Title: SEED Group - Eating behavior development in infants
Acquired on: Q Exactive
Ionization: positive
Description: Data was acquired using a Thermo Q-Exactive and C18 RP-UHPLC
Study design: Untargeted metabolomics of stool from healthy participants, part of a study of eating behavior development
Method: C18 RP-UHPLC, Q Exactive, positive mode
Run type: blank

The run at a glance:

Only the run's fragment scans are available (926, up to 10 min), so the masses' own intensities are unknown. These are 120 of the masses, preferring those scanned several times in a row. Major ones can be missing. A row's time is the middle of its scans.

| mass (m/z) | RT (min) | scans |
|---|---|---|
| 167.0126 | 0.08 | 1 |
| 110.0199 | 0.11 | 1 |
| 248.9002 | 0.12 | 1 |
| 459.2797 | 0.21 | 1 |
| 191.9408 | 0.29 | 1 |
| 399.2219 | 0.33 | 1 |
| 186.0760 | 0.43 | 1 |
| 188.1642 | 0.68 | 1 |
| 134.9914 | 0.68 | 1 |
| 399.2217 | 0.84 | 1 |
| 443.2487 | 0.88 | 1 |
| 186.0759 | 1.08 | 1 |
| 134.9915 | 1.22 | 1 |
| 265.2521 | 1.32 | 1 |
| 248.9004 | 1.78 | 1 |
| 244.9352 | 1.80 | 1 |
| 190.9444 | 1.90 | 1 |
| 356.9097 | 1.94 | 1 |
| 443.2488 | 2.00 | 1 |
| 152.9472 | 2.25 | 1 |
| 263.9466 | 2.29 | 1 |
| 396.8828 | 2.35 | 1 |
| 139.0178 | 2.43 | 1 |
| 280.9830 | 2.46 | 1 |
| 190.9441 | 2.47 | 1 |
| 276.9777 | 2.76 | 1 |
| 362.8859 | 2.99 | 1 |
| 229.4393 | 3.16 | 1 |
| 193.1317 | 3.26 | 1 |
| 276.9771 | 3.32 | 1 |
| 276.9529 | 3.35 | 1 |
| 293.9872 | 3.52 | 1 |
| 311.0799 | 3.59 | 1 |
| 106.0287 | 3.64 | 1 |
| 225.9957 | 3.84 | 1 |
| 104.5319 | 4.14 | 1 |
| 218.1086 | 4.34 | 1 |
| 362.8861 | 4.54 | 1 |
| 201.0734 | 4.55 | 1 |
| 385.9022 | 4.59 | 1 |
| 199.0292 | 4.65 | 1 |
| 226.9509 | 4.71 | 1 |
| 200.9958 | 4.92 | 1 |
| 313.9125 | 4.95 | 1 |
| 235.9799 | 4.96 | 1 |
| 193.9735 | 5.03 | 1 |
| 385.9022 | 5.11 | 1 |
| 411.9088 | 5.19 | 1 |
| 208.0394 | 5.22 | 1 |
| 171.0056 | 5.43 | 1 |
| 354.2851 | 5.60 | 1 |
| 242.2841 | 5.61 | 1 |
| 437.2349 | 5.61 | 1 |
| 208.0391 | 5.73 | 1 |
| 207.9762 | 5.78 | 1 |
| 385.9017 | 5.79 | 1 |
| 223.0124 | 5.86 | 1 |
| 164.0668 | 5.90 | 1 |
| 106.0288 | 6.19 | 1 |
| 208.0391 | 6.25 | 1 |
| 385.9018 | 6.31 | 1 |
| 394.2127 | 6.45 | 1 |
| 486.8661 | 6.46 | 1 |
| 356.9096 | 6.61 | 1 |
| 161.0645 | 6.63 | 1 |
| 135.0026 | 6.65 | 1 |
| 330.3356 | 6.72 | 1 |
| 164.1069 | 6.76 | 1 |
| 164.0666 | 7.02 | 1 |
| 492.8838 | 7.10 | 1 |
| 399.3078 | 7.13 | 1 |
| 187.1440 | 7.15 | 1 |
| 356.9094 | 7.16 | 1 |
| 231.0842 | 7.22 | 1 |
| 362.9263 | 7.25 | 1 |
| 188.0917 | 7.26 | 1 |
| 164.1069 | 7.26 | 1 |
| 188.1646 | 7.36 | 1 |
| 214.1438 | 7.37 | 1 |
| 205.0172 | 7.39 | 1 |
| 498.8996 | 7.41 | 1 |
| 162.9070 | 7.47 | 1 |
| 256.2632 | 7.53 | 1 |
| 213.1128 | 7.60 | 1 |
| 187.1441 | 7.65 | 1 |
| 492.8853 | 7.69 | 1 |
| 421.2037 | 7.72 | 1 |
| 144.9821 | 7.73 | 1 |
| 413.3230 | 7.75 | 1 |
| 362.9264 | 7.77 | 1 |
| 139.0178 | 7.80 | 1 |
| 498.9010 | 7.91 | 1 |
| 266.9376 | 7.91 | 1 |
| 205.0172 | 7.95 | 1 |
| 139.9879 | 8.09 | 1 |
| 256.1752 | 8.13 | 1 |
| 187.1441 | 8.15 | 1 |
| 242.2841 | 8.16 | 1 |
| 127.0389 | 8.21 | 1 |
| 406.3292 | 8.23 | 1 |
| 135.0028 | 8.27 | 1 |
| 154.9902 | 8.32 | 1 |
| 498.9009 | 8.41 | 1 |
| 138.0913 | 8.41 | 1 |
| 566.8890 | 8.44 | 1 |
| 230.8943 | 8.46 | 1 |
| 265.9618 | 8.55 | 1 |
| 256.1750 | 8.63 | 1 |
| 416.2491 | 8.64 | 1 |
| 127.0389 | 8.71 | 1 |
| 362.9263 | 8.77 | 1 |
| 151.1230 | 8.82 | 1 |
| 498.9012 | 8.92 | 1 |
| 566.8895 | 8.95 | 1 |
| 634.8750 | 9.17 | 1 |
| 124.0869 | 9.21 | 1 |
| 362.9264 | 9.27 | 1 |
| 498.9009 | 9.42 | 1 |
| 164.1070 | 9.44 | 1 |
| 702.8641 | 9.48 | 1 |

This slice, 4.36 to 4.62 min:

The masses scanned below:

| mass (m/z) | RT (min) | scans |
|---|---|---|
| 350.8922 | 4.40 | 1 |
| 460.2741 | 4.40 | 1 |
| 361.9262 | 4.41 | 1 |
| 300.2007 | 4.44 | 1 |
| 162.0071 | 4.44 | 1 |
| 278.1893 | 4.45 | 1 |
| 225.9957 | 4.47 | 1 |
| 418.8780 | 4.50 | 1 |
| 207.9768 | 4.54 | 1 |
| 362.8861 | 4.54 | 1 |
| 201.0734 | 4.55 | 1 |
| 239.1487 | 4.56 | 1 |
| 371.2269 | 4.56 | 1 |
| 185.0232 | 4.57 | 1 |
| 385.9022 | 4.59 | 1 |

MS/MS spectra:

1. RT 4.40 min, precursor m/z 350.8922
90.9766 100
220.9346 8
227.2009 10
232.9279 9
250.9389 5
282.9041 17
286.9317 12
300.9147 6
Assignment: Reads as inorganic or metal-containing ion. Confidence 0.80.

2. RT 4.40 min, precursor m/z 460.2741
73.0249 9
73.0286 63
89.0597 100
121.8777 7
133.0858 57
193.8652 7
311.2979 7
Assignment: Ion C19H42NO11+, likely [M+NH4]+ of C19H38O11; structure open. This scan alone may not settle the call. Confidence 0.89.
Candidates for C19H38O11 [M+NH4]+, with the chance of each:
0.17 O=COCCOCCOCCOCCOCCOCCOCCOCCOCCO (in silico)
0.83 other

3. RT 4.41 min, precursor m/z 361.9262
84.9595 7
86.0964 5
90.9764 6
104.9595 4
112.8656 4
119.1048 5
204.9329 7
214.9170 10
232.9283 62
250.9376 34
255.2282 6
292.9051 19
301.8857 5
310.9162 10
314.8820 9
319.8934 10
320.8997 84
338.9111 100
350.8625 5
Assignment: Reads as inorganic or metal-containing ion. Confidence 0.80.

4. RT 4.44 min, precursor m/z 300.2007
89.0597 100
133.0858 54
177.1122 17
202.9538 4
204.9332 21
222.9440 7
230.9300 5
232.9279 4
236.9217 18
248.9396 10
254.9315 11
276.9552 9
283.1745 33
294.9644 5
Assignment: Neutral losses: NH3 to 283.1745. Fragment formulas: 283.1745 C12H27O7+, 133.0858 C6H13O3+, 89.0597 C4H9O2+. [M+NH4]+ of C12H26O7, probably Hexaethylene glycol, OCCOCCOCCOCCOCCOCCO. Confidence 0.81.
Candidates for C12H26O7 [M+NH4]+, with the chance of each:
0.81 Hexaethylene glycol, OCCOCCOCCOCCOCCOCCO
0.19 other

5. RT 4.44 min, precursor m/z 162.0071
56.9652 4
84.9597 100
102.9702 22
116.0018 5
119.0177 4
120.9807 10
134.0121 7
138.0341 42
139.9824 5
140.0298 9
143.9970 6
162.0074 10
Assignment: Reads as metal adduct ion. Confidence 0.64.

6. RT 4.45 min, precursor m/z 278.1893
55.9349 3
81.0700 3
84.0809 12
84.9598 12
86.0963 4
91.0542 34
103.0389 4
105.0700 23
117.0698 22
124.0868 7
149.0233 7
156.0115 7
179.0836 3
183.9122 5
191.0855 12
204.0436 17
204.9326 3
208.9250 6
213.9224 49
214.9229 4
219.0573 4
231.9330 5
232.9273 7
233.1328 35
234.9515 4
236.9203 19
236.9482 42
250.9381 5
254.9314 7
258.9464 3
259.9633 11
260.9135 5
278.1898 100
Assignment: Neutral losses: C2H7N to 233.1328. Assigned ions: 233.1328 C18H17+, 117.0698 C9H9+, 105.0700 C8H9+, 91.0542 C7H7+. Ion formula probably C20H24N+.

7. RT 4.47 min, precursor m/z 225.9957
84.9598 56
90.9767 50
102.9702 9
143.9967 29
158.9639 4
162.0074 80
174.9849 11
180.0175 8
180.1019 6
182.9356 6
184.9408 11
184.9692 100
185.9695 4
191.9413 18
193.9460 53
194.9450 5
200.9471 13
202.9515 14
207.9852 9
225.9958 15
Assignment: Reads as inorganic or metal-containing ion. Confidence 0.80.

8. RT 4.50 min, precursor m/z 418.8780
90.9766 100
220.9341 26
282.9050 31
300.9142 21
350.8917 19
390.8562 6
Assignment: Reads as inorganic or metal-containing ion. Confidence 0.80.

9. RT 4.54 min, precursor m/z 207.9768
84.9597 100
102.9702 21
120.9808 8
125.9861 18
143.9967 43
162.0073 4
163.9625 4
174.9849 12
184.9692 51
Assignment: Reads as inorganic or metal-containing ion. Confidence 0.80.

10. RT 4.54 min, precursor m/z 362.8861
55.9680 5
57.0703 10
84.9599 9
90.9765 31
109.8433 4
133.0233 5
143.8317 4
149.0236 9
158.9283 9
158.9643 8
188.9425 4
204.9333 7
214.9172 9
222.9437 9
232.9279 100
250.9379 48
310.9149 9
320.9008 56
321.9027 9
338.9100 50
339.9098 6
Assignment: Reads as inorganic or metal-containing ion. Confidence 0.80.

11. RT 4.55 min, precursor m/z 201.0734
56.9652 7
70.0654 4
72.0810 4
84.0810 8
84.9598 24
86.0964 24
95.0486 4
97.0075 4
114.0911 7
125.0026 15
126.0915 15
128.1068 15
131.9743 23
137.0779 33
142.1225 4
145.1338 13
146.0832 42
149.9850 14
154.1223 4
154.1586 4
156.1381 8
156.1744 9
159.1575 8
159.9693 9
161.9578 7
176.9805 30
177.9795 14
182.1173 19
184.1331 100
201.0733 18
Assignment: Formula: undetermined. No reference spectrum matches.

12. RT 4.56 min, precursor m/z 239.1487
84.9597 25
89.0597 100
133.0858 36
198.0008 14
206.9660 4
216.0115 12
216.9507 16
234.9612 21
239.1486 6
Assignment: Assigned ions: 133.0858 C6H13O3+, 89.0597 C4H9O2+. [M+H]+ of C10H22O6, probably pentaethylene glycol, OCCOCCOCCOCCOCCO. Confidence 0.87.
Candidates for C10H22O6 [M+H]+, with the chance of each:
0.87 pentaethylene glycol, OCCOCCOCCOCCOCCO
0.13 other

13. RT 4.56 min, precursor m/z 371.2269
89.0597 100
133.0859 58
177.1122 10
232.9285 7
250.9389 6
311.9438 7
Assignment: Peaks explained: 177.1122 C8H17O4+, 133.0859 C6H13O3+, 89.0597 C4H9O2+. [M+H]+ of C16H34O9, probably Octaethylene glycol, OCCOCCOCCOCCOCCOCCOCCOCCO. Confidence 0.90.
Candidates for C16H34O9 [M+H]+, with the chance of each:
0.90 Octaethylene glycol, OCCOCCOCCOCCOCCOCCOCCOCCO
0.10 other

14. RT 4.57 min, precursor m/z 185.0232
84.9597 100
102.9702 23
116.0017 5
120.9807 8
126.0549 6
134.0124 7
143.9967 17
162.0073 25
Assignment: Likely calcium adduct ion: CaC5H9N2O3+. Confidence 0.93.

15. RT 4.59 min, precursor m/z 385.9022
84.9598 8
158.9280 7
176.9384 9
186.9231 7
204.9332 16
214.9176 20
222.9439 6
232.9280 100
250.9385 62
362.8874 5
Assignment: Reads as inorganic or metal-containing ion. Confidence 0.80.

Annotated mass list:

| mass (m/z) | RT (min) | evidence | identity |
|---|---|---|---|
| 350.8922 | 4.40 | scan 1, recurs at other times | probably an inorganic or metal-containing ion (perhaps background, or a peak's tail) |
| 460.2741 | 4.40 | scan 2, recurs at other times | probably C19H38O11 [M+NH4]+ (perhaps background, or a peak's tail) |
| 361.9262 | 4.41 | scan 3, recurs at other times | probably an inorganic or metal-containing ion (perhaps background, or a peak's tail) |
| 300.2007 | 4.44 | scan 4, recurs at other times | likely Hexaethylene glycol, C12H26O7 [M+NH4]+, usually a lab contaminant (perhaps background, or a peak's tail) |
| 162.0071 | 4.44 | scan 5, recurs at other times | probably a metal adduct ion (perhaps background, or a peak's tail) |
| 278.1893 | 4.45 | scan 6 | tentatively C20H24N+ |
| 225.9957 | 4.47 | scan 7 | probably an inorganic or metal-containing ion |
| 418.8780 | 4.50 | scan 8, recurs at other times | probably an inorganic or metal-containing ion (perhaps background, or a peak's tail) |
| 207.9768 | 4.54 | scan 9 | probably an inorganic or metal-containing ion |
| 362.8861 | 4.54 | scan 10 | probably an inorganic or metal-containing ion |
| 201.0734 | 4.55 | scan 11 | unassigned |
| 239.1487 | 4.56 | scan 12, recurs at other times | likely pentaethylene glycol, C10H22O6 [M+H]+, usually a lab contaminant (perhaps background, or a peak's tail) |
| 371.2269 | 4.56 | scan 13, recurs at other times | likely Octaethylene glycol, C16H34O9 [M+H]+, usually a lab contaminant (perhaps background, or a peak's tail) |
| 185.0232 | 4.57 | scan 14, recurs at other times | probably a calcium adduct ion (perhaps background, or a peak's tail) |
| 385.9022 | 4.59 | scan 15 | probably an inorganic or metal-containing ion |